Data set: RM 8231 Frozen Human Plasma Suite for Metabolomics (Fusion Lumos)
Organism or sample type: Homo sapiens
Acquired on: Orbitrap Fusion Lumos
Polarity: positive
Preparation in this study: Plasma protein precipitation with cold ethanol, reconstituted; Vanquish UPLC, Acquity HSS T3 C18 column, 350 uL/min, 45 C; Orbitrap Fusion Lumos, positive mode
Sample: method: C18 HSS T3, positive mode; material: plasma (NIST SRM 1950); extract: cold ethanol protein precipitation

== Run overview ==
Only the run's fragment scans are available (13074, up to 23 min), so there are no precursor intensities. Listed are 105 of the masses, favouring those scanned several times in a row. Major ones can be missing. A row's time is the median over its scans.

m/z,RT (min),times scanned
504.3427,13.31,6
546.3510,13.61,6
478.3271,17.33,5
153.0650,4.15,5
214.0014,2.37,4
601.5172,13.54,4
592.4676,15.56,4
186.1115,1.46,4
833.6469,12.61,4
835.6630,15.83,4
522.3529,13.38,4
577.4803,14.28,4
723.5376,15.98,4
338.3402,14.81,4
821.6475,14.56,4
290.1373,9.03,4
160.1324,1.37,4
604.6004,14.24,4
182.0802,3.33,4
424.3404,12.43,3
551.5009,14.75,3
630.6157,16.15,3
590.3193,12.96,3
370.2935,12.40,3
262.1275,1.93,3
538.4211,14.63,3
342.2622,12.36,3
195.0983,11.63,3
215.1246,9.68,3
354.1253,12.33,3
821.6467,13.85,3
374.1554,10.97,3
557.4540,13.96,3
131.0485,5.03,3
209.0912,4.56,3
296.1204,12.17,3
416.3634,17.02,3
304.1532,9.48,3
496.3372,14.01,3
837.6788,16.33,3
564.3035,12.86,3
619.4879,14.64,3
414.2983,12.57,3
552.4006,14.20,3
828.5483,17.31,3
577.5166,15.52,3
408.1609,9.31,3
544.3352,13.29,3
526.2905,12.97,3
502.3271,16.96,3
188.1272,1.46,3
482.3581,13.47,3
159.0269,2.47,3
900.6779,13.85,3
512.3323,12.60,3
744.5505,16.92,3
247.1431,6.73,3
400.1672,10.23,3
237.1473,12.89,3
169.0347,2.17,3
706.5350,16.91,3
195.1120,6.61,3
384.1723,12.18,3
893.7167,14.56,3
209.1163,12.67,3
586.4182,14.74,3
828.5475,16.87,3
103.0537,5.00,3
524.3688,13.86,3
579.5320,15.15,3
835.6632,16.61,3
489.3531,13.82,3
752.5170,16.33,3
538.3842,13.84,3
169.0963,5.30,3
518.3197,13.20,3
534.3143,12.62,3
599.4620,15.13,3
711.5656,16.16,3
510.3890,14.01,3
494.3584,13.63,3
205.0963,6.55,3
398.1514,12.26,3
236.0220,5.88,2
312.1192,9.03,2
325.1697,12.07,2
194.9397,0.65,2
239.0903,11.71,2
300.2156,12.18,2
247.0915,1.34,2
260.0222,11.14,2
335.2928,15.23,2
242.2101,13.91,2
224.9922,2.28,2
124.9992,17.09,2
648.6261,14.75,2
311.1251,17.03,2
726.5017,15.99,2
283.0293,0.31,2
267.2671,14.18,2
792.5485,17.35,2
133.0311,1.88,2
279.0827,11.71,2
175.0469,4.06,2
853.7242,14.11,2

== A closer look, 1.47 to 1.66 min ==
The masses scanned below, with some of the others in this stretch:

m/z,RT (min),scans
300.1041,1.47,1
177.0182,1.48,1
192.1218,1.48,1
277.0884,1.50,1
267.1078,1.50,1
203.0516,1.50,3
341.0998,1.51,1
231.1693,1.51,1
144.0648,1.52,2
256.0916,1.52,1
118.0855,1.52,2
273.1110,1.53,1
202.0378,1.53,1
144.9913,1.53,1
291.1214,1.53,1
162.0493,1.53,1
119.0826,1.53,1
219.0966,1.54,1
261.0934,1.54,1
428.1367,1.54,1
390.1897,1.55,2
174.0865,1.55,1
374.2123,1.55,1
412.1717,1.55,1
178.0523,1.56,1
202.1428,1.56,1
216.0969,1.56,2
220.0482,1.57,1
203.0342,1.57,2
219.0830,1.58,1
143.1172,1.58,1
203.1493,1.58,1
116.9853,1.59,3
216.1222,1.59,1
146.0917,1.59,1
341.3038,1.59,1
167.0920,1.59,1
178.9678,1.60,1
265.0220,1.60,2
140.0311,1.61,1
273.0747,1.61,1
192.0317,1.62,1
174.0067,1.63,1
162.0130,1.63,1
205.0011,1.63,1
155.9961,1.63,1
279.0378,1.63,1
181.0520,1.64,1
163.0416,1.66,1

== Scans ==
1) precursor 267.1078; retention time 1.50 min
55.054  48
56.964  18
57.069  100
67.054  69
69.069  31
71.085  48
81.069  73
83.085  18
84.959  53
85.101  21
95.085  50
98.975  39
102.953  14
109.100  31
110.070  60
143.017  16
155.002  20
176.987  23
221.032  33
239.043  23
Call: C11H15N4O4+; most likely C11H14N4O4 as [M+H]+. No structure assigned. Estimated probability 0.72.
Possible structures for C11H14N4O4 [M+H]+ (probability):
0.10 O=C1CCC(C(=O)NC(Cc2cnc[nH]2)C(=O)O)N1
0.90 none of these
Peak assignments:
55.054 = C4H7+
57.069 = C4H9+
67.054 = C5H7+
69.069 = C5H9+ (C6H6N4O4 lost)
71.085 = C5H11+ (C6H4N4O4 lost)
81.069 = C6H9+ (C5H6N4O4 lost)
83.085 = C6H11+ (C5H4N4O4 lost)
95.085 = C7H11+ (C4H4N4O4 lost)
109.100 = C8H13+ (C3H2N4O4 lost)
110.070 = C5H8N3+ (C6H7NO4 lost)

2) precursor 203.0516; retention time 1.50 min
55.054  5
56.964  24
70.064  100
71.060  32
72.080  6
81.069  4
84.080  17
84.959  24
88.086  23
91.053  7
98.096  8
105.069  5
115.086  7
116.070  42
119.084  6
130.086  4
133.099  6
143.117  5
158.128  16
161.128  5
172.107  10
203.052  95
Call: Fragments with one fitting formula: 105.069 C8H9+, 91.053 C7H7+, 71.060 C3H7N2+. No confident formula. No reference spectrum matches.

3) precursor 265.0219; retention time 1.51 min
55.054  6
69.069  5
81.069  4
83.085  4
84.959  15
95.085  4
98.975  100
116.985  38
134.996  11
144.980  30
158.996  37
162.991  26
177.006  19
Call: Probably not a sample metabolite as such: calcium adduct ion, CaC7H13O8+. This scan alone may not settle the call. Estimated probability 0.90.

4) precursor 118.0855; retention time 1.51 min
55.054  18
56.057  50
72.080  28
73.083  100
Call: Ion formula C5H12NO2+; adduct and structure open. Some main peaks are unassigned, so the spectrum may be mixed.

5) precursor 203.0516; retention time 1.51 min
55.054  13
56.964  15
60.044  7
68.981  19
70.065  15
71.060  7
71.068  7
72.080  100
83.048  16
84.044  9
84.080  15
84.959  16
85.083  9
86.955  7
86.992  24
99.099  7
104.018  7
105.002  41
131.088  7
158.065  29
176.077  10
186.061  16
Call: Fragments with one fitting formula: 84.044 C4H6NO+. No confident formula. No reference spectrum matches.

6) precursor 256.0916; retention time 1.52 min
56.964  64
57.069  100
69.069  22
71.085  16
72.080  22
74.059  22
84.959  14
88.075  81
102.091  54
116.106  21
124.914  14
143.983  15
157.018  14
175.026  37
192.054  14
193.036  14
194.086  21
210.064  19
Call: Tentative composition C10H14N3O5+. The call may need more than this one scan.

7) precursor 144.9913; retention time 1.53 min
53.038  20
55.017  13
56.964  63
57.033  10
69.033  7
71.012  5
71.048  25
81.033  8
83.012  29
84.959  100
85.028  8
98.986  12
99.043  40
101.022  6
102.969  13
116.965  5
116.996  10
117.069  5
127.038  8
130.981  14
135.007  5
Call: Precursor loses CH2O2 to 98.986. Fragments with one fitting formula: 83.012 C4H3O2+. No confident formula. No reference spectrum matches.

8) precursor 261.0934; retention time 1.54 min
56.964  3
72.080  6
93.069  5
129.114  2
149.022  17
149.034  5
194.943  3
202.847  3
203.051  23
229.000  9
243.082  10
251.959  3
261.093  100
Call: Precursor loses H2O to 243.082. Fragments with one fitting formula: 93.069 C7H9+, 72.080 C4H10N+. No confident formula. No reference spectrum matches.

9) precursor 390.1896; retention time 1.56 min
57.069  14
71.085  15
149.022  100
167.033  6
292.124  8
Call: Tentative composition C21H28NO6+. Estimated probability 0.78.
Peak assignments:
57.069 = C4H9+
71.085 = C5H11+
149.022 = C8H5O3+
167.033 = C8H7O4+

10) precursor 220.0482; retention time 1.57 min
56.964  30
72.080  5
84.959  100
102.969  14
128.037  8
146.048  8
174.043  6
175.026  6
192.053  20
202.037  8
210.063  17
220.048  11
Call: Probably not a sample metabolite as such: calcium adduct ion, CaC6H14NO5+. Estimated probability 0.75.

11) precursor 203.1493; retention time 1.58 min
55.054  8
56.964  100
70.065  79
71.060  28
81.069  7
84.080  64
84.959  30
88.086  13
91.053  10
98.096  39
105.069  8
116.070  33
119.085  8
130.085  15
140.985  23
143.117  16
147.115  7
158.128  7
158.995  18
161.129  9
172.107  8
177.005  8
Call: C8H19N4O2+; most likely C8H18N4O2 as [M+H]+. No structure assigned. Estimated probability 0.83.
Possible structures for C8H18N4O2 [M+H]+ (probability):
0.11 Symmetric dimethylarginine, CN=C(NC)NCCCC(N)C(=O)O
0.89 none of these
Peak assignments:
55.054 = C4H7+ (C4H12N4O2 lost)
70.065 = C4H8N+ (C4H11N3O2 lost)
71.060 = C3H7N2+ (C5H12N2O2 lost)
81.069 = C6H9+ (C2H10N4O2 lost)
84.080 = C5H10N+ (C3H9N3O2 lost)
88.086 = C3H10N3+ (C5H9NO2 lost)
98.096 = C6H12N+ (C2H7N3O2 lost)
116.070 = C5H10NO2+ (C3H9N3 lost)
130.085 = C6H12NO2+ (C2H7N3 lost)
143.117 = C7H15N2O+ (CH4N2O lost)
158.128 = C7H16N3O+ (CH3NO lost)
172.107 = C7H14N3O2+ (CH5N lost)

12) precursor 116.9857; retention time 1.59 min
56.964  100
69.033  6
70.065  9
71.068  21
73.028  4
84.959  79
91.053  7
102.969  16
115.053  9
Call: Reads as inorganic or metal-containing ion. Estimated probability 0.80.

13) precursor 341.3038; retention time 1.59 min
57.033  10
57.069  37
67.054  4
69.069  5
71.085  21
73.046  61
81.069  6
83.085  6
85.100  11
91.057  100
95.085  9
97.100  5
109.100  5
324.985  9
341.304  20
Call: Ion formula C21H41O3+; adduct and structure open. This scan alone may not settle the call. Some main peaks are unassigned, so the spectrum may be mixed.

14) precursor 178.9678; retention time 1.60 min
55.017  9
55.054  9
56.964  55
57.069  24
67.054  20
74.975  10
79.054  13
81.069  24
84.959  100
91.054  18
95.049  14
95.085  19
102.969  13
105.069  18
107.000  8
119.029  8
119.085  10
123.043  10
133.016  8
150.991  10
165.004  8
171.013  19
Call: No confident formula. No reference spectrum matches.

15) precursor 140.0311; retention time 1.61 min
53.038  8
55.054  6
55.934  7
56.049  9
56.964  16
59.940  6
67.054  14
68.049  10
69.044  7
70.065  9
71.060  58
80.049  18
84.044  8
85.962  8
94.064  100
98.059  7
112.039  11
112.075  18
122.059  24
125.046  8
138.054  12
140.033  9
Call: Tentative composition C6H6NO3+. Some main peaks are unassigned, so the spectrum may be mixed.

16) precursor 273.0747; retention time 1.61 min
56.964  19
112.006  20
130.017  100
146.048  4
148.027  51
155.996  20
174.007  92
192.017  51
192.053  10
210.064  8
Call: Probably not a sample metabolite as such: calcium adduct ion, CaC9H17N2O5+. Estimated probability 0.64.

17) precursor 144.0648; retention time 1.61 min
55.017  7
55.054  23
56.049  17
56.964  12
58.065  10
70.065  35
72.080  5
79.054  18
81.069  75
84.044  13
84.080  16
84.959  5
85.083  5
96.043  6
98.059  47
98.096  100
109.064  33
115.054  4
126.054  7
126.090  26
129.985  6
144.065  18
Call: Ion formula C6H10NO3+; adduct and structure open.

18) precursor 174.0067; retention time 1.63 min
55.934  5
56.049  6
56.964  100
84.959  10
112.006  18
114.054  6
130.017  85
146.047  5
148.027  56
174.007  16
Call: Probably not a sample metabolite as such: calcium adduct ion, CaC4H8NO4+. Estimated probability 0.59.

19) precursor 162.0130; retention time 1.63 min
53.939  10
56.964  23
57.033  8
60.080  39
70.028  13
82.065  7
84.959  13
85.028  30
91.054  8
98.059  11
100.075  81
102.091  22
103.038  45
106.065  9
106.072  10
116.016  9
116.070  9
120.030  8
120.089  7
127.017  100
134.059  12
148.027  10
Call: No confident formula. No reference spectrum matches.

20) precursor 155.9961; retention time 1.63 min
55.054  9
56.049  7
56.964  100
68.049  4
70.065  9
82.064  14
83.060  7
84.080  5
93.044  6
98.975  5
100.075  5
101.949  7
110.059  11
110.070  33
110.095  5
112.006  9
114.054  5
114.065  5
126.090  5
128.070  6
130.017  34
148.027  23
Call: No confident formula. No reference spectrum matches.

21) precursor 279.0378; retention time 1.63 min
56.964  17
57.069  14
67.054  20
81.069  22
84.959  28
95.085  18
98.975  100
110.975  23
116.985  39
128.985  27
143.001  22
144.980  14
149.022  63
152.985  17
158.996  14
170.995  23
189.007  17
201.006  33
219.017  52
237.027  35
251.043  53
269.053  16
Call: Precursor loses CO to 251.043, C2H4O2 to 219.017, C6H10O5 to 116.985, C6H12O6 to 98.975. Fragments with one fitting formula: 67.054 C5H7+, 57.069 C4H9+. No confident formula. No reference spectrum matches.

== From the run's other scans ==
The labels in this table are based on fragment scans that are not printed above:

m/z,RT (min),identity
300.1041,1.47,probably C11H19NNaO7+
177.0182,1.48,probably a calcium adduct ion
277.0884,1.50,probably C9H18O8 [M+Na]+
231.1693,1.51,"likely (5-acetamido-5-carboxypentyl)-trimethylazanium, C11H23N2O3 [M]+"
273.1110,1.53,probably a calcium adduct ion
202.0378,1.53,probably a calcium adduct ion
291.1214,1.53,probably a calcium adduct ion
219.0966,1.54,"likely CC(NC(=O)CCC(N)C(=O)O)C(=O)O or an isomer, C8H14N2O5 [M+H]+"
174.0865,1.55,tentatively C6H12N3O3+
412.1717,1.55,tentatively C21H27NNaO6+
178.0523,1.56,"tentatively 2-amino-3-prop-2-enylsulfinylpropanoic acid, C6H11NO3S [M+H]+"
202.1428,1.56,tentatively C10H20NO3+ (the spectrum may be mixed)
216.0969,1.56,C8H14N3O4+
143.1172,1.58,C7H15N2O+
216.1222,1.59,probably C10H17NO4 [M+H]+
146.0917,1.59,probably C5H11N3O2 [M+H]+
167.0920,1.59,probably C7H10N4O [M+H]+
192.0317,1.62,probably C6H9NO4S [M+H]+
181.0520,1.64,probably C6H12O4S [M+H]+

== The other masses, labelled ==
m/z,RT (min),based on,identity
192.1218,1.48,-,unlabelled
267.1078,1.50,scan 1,probably C11H14N4O4 [M+H]+
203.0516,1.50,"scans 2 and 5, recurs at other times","unlabelled (perhaps background, or a peak's tail)"
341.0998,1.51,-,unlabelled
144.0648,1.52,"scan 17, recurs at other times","probably C6H10NO3+ (perhaps background, or a peak's tail)"
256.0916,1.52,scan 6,tentatively C10H14N3O5+
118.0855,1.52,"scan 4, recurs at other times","probably C5H12NO2+ (the spectrum may be mixed) (perhaps background, or a peak's tail)"
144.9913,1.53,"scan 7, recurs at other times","unlabelled (perhaps background, or a peak's tail)"
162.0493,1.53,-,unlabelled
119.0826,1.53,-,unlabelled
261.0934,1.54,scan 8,unlabelled
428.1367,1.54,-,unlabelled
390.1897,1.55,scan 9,tentatively C21H28NO6+
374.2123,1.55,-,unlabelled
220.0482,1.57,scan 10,probably a calcium adduct ion
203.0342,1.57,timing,probably [M+Na]+ of the molecule that gives 181.0520 (C6H12O4S)
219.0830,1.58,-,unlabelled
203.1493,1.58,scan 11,probably C8H18N4O2 [M+H]+
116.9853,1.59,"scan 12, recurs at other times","probably an inorganic or metal-containing ion (perhaps background, or a peak's tail)"
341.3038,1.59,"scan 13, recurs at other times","probably C21H41O3+ (the spectrum may be mixed) (perhaps background, or a peak's tail)"
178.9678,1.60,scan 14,unlabelled
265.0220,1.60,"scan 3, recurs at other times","probably a calcium adduct ion (perhaps background, or a peak's tail)"
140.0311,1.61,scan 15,tentatively C6H6NO3+ (the spectrum may be mixed)
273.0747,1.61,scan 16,probably a calcium adduct ion
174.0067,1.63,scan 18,probably a calcium adduct ion
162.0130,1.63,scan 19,unlabelled
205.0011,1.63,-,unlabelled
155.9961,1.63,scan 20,unlabelled
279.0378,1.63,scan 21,unlabelled
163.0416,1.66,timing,probably [M+H-H2O]+ of the molecule that gives 181.0520 (C6H12O4S)

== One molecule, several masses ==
- At 1.64 min, 3 masses probably come from one molecule, C6H12O4S: 181.0520 [M+H]+, 203.0342 [M+Na]+ and 163.0416 [M+H-H2O]+.